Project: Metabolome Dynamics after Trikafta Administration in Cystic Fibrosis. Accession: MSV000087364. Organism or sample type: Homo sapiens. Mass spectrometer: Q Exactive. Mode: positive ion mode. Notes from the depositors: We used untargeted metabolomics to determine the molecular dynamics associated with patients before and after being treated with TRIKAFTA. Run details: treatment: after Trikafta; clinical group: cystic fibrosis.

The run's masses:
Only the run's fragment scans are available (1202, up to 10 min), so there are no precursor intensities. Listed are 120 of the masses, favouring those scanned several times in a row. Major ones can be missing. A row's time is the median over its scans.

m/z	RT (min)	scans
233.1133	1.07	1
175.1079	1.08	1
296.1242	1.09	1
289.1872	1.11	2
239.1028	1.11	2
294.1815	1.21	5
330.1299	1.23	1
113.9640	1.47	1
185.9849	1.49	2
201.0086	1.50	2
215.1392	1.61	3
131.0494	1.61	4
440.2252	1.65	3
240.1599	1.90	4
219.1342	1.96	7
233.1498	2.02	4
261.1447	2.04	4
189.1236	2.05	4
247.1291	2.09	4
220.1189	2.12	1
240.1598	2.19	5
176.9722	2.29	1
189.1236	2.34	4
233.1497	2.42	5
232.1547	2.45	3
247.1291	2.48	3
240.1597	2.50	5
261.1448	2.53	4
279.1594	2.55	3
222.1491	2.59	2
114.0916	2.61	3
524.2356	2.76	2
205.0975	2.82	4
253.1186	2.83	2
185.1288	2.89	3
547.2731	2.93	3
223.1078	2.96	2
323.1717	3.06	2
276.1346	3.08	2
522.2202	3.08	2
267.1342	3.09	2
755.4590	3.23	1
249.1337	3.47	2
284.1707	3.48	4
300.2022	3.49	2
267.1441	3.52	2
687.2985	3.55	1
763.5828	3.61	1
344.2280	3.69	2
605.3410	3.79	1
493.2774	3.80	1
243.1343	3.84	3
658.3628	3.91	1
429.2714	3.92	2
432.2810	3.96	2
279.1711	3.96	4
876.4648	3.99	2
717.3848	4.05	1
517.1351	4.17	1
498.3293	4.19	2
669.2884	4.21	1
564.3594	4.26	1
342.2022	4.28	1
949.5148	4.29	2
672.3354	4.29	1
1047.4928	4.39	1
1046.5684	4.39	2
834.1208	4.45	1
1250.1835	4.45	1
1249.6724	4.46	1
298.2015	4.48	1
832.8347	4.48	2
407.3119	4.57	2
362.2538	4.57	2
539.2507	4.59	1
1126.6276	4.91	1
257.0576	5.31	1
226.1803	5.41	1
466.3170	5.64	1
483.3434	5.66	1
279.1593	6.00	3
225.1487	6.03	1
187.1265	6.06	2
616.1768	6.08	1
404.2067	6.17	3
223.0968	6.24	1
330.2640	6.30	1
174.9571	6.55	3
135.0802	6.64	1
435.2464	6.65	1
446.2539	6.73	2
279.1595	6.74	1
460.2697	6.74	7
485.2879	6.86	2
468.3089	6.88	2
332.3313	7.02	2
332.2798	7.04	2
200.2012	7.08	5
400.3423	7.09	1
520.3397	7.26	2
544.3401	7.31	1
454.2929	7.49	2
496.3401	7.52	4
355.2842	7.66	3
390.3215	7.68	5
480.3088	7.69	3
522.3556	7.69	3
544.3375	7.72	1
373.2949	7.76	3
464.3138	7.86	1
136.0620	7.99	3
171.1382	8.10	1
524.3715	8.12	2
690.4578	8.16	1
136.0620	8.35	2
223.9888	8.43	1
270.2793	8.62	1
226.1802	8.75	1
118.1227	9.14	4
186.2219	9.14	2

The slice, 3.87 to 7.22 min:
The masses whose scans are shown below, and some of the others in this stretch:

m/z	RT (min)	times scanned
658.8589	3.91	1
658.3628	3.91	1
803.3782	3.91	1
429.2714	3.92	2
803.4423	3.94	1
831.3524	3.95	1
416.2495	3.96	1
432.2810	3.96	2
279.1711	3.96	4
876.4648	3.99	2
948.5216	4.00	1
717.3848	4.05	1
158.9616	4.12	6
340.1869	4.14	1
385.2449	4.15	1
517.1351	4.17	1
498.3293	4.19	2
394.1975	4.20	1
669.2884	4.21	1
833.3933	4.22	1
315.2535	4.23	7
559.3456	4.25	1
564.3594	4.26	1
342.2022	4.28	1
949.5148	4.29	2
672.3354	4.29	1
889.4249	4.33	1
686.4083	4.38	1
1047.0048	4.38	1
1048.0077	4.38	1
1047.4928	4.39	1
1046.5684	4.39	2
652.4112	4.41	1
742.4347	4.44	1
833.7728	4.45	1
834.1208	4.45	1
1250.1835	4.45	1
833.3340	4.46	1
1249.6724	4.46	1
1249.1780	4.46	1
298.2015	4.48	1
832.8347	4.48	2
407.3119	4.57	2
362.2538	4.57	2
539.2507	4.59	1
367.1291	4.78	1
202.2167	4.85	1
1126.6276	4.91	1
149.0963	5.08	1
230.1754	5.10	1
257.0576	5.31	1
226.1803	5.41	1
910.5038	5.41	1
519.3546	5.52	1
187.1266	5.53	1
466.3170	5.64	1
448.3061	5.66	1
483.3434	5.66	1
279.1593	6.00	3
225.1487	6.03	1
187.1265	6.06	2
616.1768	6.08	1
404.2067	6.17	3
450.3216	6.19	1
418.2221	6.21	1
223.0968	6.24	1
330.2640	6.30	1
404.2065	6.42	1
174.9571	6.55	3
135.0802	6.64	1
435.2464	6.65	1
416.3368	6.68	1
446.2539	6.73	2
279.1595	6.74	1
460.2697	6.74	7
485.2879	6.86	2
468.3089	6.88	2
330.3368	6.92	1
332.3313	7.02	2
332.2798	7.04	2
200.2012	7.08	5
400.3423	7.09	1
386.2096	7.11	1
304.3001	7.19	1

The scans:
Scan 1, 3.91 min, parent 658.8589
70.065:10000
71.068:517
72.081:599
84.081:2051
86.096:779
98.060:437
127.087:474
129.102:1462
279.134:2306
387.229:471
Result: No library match. Formula: undetermined. Fragments with one fitting formula: 129.102 C6H13N2O+, 86.096 C5H12N+, 84.081 C5H10N+, 72.081 C4H10N+, 70.065 C4H8N+. Commonly read as 84.081 (lysine or pipecolate immonium), 70.065 (proline immonium), though other structures fit.

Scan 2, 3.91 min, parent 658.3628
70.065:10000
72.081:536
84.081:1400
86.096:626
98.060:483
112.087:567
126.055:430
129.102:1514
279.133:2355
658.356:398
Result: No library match. Formula: undetermined. Fragments with one fitting formula: 129.102 C6H13N2O+, 112.087 C5H10N3+, 86.096 C5H12N+, 84.081 C5H10N+, 72.081 C4H10N+, 70.065 C4H8N+. Commonly read as 70.065 (proline immonium), though other structures fit.

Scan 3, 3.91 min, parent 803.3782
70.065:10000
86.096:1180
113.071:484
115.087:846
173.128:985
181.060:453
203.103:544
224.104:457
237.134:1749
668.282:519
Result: Ion C33H55N8O15+, likely [M+H]+ of C33H54N8O15; structure open. This scan alone may not settle the call. Estimated probability 0.88.
Fragment ions:
70.065 = C4H8N+
86.096 = C5H12N+
113.071 = C5H9N2O+
115.087 = C5H11N2O+
173.128 = C8H17N2O2+
181.060 = C8H9N2O3+
224.104 = C10H14N3O3+

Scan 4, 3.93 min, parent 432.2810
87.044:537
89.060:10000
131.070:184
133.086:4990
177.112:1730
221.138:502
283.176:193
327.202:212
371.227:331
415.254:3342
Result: Likely Nonaethylene glycol, OCCOCCOCCOCCOCCOCCOCCOCCOCCO (C18H38O10, [M+NH4]+). Estimated probability 0.88.
Ranked candidates for C18H38O10 [M+NH4]+:
Nonaethylene glycol, OCCOCCOCCOCCOCCOCCOCCOCCOCCO, p=88%
none of these, p=12%
Fragment ions:
87.044 = C4H7O2+
89.060 = C4H9O2+
133.086 = C6H13O3+
177.112 = C8H17O4+
221.138 = C10H21O5+
415.254 = C18H39O10+ (loss of NH3)

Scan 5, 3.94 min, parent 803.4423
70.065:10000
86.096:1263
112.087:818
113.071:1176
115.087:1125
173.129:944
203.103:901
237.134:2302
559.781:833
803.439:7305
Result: Best ion formula, uncertain: C37H59N10O10+. Estimated probability 0.62.
Fragment ions:
70.065 = C4H8N+
86.096 = C5H12N+
112.087 = C5H10N3+
113.071 = C5H9N2O+
115.087 = C5H11N2O+
173.129 = C8H17N2O2+
803.439 = precursor

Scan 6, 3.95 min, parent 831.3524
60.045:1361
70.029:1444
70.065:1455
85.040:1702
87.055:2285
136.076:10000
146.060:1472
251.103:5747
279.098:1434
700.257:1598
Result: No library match. Formula: undetermined. Fragments with one fitting formula: 136.076 C8H10NO+, 87.055 C3H7N2O+, 85.040 C3H5N2O+, 70.065 C4H8N+, 70.029 C3H4NO+, 60.045 C2H6NO+. Commonly read as 136.076 (tyrosine immonium), though other structures fit.

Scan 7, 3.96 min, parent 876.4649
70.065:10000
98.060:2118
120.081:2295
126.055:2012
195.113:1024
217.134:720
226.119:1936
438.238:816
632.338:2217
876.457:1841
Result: Best ion formula, uncertain: C44H62N9O10+. Estimated probability 0.66.
Fragment ions:
70.065 = C4H8N+
98.060 = C5H8NO+
120.081 = C8H10N+
126.055 = C6H8NO2+
195.113 = C10H15N2O2+
217.134 = C13H17N2O+
226.119 = C10H16N3O3+
438.238 = C25H32N3O4+
876.457 = precursor

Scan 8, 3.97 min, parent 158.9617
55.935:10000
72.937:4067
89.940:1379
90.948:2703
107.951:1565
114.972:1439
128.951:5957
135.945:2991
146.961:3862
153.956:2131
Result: Likely salt cluster ion. Estimated probability 0.80.

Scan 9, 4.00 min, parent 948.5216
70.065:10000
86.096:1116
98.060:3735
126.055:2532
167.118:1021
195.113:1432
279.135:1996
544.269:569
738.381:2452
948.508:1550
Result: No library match. Formula: undetermined. Fragments with one fitting formula: 167.118 C9H15N2O+, 126.055 C6H8NO2+, 98.060 C5H8NO+, 86.096 C5H12N+, 70.065 C4H8N+. Commonly read as 70.065 (proline immonium), though other structures fit.

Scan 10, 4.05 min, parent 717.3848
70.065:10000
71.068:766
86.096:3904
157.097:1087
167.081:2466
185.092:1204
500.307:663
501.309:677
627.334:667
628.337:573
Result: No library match. Formula: undetermined. Fragments with one fitting formula: 167.081 C8H11N2O2+, 157.097 C7H13N2O2+, 86.096 C5H12N+, 70.065 C4H8N+. Commonly read as 86.096 (leucine or isoleucine immonium), 70.065 (proline immonium), though other structures fit.

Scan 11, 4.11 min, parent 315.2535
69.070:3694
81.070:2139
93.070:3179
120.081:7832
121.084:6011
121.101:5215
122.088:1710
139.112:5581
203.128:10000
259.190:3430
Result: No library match. Formula: undetermined. Neutral losses: C4H8 to 259.190. Fragments with one fitting formula: 139.112 C9H15O+, 120.081 C8H10N+, 93.070 C7H9+, 81.070 C6H9+, 69.070 C5H9+. Commonly read as 120.081 (phenylalanine immonium), though other structures fit.

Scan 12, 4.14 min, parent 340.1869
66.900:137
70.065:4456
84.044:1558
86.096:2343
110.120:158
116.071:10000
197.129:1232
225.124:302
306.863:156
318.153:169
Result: Tentatively CCC(C)C(NC(=O)C1CCC(=O)N1)C(=O)N1CCCC1C(=O)O or a related isomer (C16H25N3O5, [M+H]+). Estimated probability 0.60.
Fragment ions:
70.065 = C4H8N+
84.044 = C4H6NO+
86.096 = C5H12N+
116.071 = C5H10NO2+
197.129 = C10H17N2O2+

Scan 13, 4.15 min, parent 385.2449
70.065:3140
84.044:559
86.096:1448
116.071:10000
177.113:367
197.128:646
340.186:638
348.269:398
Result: Ion C18H33N4O5+, likely [M+H]+ of C18H32N4O5; structure open. Estimated probability 0.88.
Fragment ions:
70.065 = C4H8N+
84.044 = C4H6NO+
86.096 = C5H12N+
116.071 = C5H10NO2+
197.128 = C10H17N2O2+
340.186 = C16H26N3O5+ (loss of C2H7N)

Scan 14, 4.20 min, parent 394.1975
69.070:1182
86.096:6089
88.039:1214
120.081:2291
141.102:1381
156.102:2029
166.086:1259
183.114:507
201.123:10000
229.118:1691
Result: Tentatively Asp-Ile-Phe, CCC(C)C(NC(=O)C(N)CC(=O)O)C(=O)NC(Cc1ccccc1)C(=O)O or a related isomer (C19H27N3O6, [M+H]+). Estimated probability 0.52.
Fragment ions:
69.070 = C5H9+
86.096 = C5H12N+
88.039 = C3H6NO2+
120.081 = C8H10N+
141.102 = C7H13N2O+
156.102 = C8H14NO2+
166.086 = C9H12NO2+
201.123 = C9H17N2O3+
229.118 = C10H17N2O4+

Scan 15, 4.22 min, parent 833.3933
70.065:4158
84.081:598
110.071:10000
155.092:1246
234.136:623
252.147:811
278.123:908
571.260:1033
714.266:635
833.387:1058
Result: Ion C40H53N10O10+, likely [M+H]+ of C40H52N10O10; structure open. This scan alone may not settle the call. Estimated probability 0.81.
Ranked candidates for C40H52N10O10 [M+H]+:
NC(=O)NCCCC(NC(=O)C(N)Cc1cnc[nH]1)C(=O)NC(CCC(=O)O)C(=O)NC(Cc1ccccc1)C(=O)N1CCCC1C(=O)NC(Cc1ccccc1)C(=O)O (in silico), p=16%
none of these, p=84%
Fragment ions:
70.065 = C4H8N+
84.081 = C5H10N+
110.071 = C5H8N3+
155.092 = C6H11N4O+
234.136 = C11H16N5O+
278.123 = C11H20NO7+
833.387 = precursor

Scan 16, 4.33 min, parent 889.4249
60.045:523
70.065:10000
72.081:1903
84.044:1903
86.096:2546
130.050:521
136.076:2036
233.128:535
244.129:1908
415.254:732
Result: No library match. Formula: undetermined. Fragments with one fitting formula: 136.076 C8H10NO+, 130.050 C5H8NO3+, 86.096 C5H12N+, 84.044 C4H6NO+, 72.081 C4H10N+, 70.065 C4H8N+, 60.045 C2H6NO+. Commonly read as 136.076 (tyrosine immonium), 86.096 (leucine or isoleucine immonium), 84.044 (glutamate or glutamine fragment), though other structures fit.

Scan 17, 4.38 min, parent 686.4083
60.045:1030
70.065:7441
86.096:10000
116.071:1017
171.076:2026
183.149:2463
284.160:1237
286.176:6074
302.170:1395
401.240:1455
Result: Best ion formula, uncertain: C31H56N7O10+. The call may need more than this one scan. Estimated probability 0.53.
Fragment ions:
60.045 = C2H6NO+
70.065 = C4H8N+
86.096 = C5H12N+
116.071 = C5H10NO2+
171.076 = C7H11N2O3+
183.149 = C10H19N2O+
284.160 = C13H22N3O4+
286.176 = C13H24N3O4+
302.170 = C13H24N3O5+

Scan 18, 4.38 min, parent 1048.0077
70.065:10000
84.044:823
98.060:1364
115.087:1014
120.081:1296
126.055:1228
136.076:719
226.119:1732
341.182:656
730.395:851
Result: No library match. Formula: undetermined. Fragments with one fitting formula: 136.076 C8H10NO+, 126.055 C6H8NO2+, 120.081 C8H10N+, 115.087 C5H11N2O+, 98.060 C5H8NO+, 84.044 C4H6NO+, 70.065 C4H8N+. Commonly read as 70.065 (proline immonium), though other structures fit.

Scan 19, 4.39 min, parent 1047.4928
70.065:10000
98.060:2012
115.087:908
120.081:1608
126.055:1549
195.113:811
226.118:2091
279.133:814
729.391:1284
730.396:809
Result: Ion C54H67N10O12+, likely [2M+H]+ of C27H33N5O6; structure open. This ion alone may not settle the call. Estimated probability 0.87.
Fragment ions:
70.065 = C4H8N+
98.060 = C5H8NO+
115.087 = C5H11N2O+
120.081 = C8H10N+
126.055 = C6H8NO2+
195.113 = C10H15N2O2+
226.118 = C10H16N3O3+
279.133 = C14H19N2O4+

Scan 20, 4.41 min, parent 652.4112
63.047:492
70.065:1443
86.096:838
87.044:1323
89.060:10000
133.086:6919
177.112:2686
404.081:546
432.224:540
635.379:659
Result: Likely HO-PEG14-OH, OCCOCCOCCOCCOCCOCCOCCOCCOCCOCCOCCOCCOCCOCCO (C28H58O15, [M+NH4]+). Estimated probability 0.84.
Ranked candidates for C28H58O15 [M+NH4]+:
HO-PEG14-OH, OCCOCCOCCOCCOCCOCCOCCOCCOCCOCCOCCOCCOCCOCCO, p=84%
none of these, p=16%
Fragment ions:
87.044 = C4H7O2+
89.060 = C4H9O2+
133.086 = C6H13O3+
177.112 = C8H17O4+

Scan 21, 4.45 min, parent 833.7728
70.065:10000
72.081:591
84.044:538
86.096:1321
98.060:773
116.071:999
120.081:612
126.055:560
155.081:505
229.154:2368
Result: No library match. Formula: undetermined. Fragments with one fitting formula: 155.081 C7H11N2O2+, 126.055 C6H8NO2+, 120.081 C8H10N+, 116.071 C5H10NO2+, 98.060 C5H8NO+, 86.096 C5H12N+, 84.044 C4H6NO+, 72.081 C4H10N+, 70.065 C4H8N+. Commonly read as 70.065 (proline immonium), though other structures fit.

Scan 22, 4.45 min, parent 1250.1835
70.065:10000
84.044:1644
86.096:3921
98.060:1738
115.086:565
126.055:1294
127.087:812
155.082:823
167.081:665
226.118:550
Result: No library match. Formula: undetermined. Fragments with one fitting formula: 167.081 C8H11N2O2+, 155.082 C7H11N2O2+, 127.087 C6H11N2O+, 126.055 C6H8NO2+, 115.086 C5H11N2O+, 98.060 C5H8NO+, 86.096 C5H12N+, 84.044 C4H6NO+, 70.065 C4H8N+. Commonly read as 86.096 (leucine or isoleucine immonium), 84.044 (glutamate or glutamine fragment), 70.065 (proline immonium), though other structures fit.

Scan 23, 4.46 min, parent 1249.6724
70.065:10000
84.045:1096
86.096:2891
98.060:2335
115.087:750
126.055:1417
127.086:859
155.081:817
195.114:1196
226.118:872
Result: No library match. Formula: undetermined. Fragments with one fitting formula: 155.081 C7H11N2O2+, 127.086 C6H11N2O+, 126.055 C6H8NO2+, 115.087 C5H11N2O+, 98.060 C5H8NO+, 86.096 C5H12N+, 84.045 C4H6NO+, 70.065 C4H8N+. Commonly read as 86.096 (leucine or isoleucine immonium), 70.065 (proline immonium), though other structures fit.

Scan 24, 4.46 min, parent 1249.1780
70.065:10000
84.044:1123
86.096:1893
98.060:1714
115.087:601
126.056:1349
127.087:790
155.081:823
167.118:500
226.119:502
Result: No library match. Formula: undetermined. Fragments with one fitting formula: 167.118 C9H15N2O+, 155.081 C7H11N2O2+, 127.087 C6H11N2O+, 126.056 C6H8NO2+, 115.087 C5H11N2O+, 98.060 C5H8NO+, 86.096 C5H12N+, 84.044 C4H6NO+, 70.065 C4H8N+. Commonly read as 86.096 (leucine or isoleucine immonium), 70.065 (proline immonium), though other structures fit.

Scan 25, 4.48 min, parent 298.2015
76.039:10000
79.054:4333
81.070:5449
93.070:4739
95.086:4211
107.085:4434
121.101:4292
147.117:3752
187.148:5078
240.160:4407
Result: Tentatively the lipid FA 14:2;O amide of glycine (C16H27NO4, [M+H]+). Estimated probability 0.53.
Fragment ions:
76.039 = C2H6NO2+
79.054 = C6H7+
81.070 = C6H9+
93.070 = C7H9+
95.086 = C7H11+
107.085 = C8H11+
121.101 = C9H13+
147.117 = C11H15+
187.148 = C14H19+
240.160 = C13H22NO3+ (loss of C3H6O)

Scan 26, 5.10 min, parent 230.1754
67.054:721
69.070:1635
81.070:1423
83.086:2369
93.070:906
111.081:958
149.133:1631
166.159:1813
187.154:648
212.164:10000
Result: Ion C12H24NO3+, likely [M+H]+ of C12H23NO3; structure open. Estimated probability 0.95.
Fragment ions:
67.054 = C5H7+
69.070 = C5H9+
81.070 = C6H9+
83.086 = C6H11+
93.070 = C7H9+
111.081 = C7H11O+
149.133 = C11H17+
166.159 = C11H20N+ (loss of CH2O2 + H2O)
212.164 = C12H22NO2+ (loss of H2O)

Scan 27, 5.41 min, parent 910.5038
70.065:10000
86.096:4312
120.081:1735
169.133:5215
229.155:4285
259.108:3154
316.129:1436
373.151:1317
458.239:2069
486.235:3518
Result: Ion C45H68N9O11+, likely [M+H]+ of C45H67N9O11; structure open. Estimated probability 0.92. Class: Polypeptides.
Fragment ions:
70.065 = C4H8N+
86.096 = C5H12N+
120.081 = C8H10N+
169.133 = C9H17N2O+
229.155 = C11H21N2O3+
259.108 = C14H15N2O3+
316.129 = C16H18N3O4+

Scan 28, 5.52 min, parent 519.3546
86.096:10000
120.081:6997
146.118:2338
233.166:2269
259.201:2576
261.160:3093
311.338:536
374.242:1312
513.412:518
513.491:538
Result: Composition C28H47N4O5+; not identified further. Estimated probability 0.96.
Fragment ions:
86.096 = C5H12N+
120.081 = C8H10N+
146.118 = C7H16NO2+
233.166 = C14H21N2O+
259.201 = C13H27N2O3+
261.160 = C15H21N2O2+

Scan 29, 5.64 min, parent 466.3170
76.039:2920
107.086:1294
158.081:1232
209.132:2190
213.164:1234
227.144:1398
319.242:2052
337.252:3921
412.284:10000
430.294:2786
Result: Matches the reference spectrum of glycocholic acid. Formula C26H43NO6, ion [M+H]+, structure C1CC2(C)C(CC1O)CC(O)C1C2CC(O)C2(C)C(C(C)CCC(=O)NCC(=O)O)CCC12.
Fragment ions:
76.039 = C2H6NO2+
107.086 = C8H11+
158.081 = C7H12NO3+
209.132 = C16H17+
213.164 = C16H21+
227.144 = C16H19O+
319.242 = C24H31+
337.252 = C24H33O+
412.284 = C26H38NO3+ (loss of 3 H2O)
430.294 = C26H40NO4+ (loss of 2 H2O)

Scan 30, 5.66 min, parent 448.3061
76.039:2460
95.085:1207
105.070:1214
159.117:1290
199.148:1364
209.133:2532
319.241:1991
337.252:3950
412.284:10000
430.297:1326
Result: Comes out with scan 29, and the two masses fit one molecule, C26H43NO6, as [M+H]+ there and [M+H-H2O]+ here. That would make the ion C26H42NO5+.
Fragment ions:
76.039 = C2H6NO2+
95.085 = C7H11+
105.070 = C8H9+
159.117 = C12H15+
199.148 = C15H19+
209.133 = C16H17+
319.241 = C24H31+
337.252 = C24H33O+
412.284 = C26H38NO3+ (loss of 2 H2O)
430.297 = C26H40NO4+ (loss of H2O)

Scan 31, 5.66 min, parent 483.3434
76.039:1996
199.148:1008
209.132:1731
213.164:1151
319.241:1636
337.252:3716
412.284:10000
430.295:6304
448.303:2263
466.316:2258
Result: Comes out with scan 29, and together they fit one molecule, C26H43NO6, as [M+H]+ there and [M+NH4]+ here. Formula C26H43NO6, ion [M+NH4]+. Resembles glycocholic acid (CC(CCC(=O)NCC(=O)O)C1CCC2C3C(O)CC4CC(O)CCC4(C)C3CC(O)C12C) but not peak for peak; possibly an isomer.
Fragment ions:
76.039 = C2H6NO2+
199.148 = C15H19+
209.132 = C16H17+
213.164 = C16H21+
319.241 = C24H31+
337.252 = C24H33O+
412.284 = C26H38NO3+
430.295 = C26H40NO4+ (loss of 2 H2O + NH3)

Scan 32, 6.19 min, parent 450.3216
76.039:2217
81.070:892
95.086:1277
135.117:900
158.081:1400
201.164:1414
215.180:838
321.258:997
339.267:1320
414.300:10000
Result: [M+H]+ of C26H43NO5. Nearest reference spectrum Glycoursodeoxycholic acid, CC(CCC(=O)NCC(=O)O)C1CCC2C3C(O)CC4CC(O)CCC4(C)C3CCC12C; the fit is partial, so an isomer is as likely. Ambiguous: glycodeoxycholic acid (CC(CCC(=O)NCC(=O)O)C1CCC2C3CCC4CC(O)CCC4(C)C3CC(O)C12C) fits too.
Fragment ions:
76.039 = C2H6NO2+
81.070 = C6H9+
95.086 = C7H11+
135.117 = C10H15+
158.081 = C7H12NO3+
201.164 = C15H21+
215.180 = C16H23+
321.258 = C24H33+
339.267 = C24H35O+
414.300 = C26H40NO3+ (loss of 2 H2O)

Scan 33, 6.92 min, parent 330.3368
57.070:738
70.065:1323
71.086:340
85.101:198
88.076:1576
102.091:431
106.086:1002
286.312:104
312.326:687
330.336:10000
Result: Level 3: related to the [M+H]+ ion of Lauryldiethanolamine, CCCCCCCCCCCCN(CCO)CCO, with +C4H8 (+56.0626 Da). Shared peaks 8, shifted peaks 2. Ion C20H44NO2+, neutral C20H43NO2. Suggests C4H8 more (longer chain).
Fragment ions:
57.070 = C4H9+
70.065 = C4H8N+
71.086 = C5H11+
85.101 = C6H13+
88.076 = C4H10NO+
102.091 = C5H12NO+
106.086 = C4H12NO2+
312.326 = C20H42NO+ (loss of H2O)
330.336 = precursor

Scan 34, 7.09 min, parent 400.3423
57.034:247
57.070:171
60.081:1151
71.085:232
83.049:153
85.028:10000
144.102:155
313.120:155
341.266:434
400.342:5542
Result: Composition C23H46NO4+; not identified further. Estimated probability 1.00.
Fragment ions:
60.081 = C3H10N+
85.028 = C4H5O2+
400.342 = precursor

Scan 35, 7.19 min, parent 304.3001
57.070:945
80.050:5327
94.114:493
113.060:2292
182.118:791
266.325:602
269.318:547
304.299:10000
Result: Composition C21H38N+; not identified further. This scan alone may not settle the call. Estimated probability 0.98.
Fragment ions:
57.070 = C4H9+
80.050 = C5H6N+
304.299 = precursor

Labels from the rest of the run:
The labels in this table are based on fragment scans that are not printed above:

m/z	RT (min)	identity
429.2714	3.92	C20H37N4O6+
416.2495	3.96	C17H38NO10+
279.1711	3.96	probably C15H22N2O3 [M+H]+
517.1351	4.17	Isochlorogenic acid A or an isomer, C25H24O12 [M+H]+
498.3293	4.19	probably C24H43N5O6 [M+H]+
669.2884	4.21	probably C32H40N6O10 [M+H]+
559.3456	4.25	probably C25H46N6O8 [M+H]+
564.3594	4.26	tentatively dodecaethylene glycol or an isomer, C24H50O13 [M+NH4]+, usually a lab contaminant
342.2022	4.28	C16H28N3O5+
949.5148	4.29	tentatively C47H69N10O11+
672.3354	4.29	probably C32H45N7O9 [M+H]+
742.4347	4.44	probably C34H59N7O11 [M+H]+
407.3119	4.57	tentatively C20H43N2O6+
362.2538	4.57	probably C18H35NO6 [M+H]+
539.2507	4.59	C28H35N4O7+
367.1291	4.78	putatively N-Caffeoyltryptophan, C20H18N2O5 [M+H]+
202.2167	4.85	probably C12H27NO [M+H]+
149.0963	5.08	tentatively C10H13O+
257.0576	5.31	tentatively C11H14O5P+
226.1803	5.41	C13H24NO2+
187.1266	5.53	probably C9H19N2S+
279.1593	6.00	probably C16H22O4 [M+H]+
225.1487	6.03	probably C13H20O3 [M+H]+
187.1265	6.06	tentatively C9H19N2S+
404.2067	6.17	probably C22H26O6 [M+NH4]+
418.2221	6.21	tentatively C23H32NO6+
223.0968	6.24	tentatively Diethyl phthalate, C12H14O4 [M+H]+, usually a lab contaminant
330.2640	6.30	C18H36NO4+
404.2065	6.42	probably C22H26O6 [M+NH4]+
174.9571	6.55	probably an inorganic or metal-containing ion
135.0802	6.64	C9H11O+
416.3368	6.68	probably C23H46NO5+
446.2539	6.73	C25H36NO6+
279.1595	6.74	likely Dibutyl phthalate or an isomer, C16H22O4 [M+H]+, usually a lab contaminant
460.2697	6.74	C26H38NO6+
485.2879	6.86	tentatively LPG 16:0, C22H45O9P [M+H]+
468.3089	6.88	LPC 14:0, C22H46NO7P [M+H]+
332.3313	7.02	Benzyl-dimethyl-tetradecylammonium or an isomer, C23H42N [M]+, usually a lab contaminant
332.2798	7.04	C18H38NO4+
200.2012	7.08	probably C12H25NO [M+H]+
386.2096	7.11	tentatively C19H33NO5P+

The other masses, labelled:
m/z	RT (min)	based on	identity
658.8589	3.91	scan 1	not assigned
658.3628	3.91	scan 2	not assigned
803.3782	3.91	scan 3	probably C33H54N8O15 [M+H]+
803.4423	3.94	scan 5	tentatively C37H59N10O10+
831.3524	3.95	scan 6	not assigned
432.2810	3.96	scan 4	likely Nonaethylene glycol, C18H38O10 [M+NH4]+, usually a lab contaminant
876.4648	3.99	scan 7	tentatively C44H62N9O10+
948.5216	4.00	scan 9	not assigned
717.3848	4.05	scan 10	not assigned
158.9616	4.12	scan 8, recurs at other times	probably a salt cluster ion (perhaps background, or a peak's tail)
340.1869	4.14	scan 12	tentatively CCC(C)C(NC(=O)C1CCC(=O)N1)C(=O)N1CCCC1C(=O)O or an isomer, C16H25N3O5 [M+H]+
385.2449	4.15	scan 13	probably C18H32N4O5 [M+H]+
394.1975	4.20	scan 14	tentatively Asp-Ile-Phe or an isomer, C19H27N3O6 [M+H]+
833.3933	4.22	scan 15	probably C40H52N10O10 [M+H]+
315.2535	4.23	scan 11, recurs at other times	not assigned (perhaps background, or a peak's tail)
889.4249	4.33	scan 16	not assigned
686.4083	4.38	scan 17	tentatively C31H56N7O10+
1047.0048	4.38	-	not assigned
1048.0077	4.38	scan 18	not assigned
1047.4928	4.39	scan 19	probably C27H33N5O6 [2M+H]+
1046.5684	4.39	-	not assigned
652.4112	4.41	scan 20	likely HO-PEG14-OH, C28H58O15 [M+NH4]+, usually a lab contaminant
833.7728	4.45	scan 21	not assigned
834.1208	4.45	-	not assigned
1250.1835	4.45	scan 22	not assigned
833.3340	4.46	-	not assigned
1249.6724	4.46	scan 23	not assigned
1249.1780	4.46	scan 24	not assigned
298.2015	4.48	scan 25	tentatively FA 14:2;O amide of glycine, C16H27NO4 [M+H]+
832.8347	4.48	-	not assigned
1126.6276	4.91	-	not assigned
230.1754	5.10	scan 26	probably C12H23NO3 [M+H]+
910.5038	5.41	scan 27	probably C45H67N9O11 [M+H]+
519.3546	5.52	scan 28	C28H47N4O5+
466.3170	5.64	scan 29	putatively glycocholic acid, C26H43NO6 [M+H]+
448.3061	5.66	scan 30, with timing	probably [M+H-H2O]+ of the molecule that gives 466.3170 (putatively glycocholic acid)
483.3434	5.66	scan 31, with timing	probably [M+NH4]+ of the molecule that gives 466.3170 (putatively glycocholic acid)
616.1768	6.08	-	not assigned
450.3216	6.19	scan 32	tentatively Glycoursodeoxycholic acid or an isomer, C26H43NO5 [M+H]+
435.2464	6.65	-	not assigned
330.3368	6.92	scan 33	probably C20H43NO2 [M+H]+
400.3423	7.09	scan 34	C23H46NO4+
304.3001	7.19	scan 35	probably C21H38N+

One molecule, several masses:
- At 5.64 min, 3 masses probably come from one molecule, putatively glycocholic acid (C26H43NO6): 466.3170 [M+H]+, 483.3434 [M+NH4]+ and 448.3061 [M+H-H2O]+.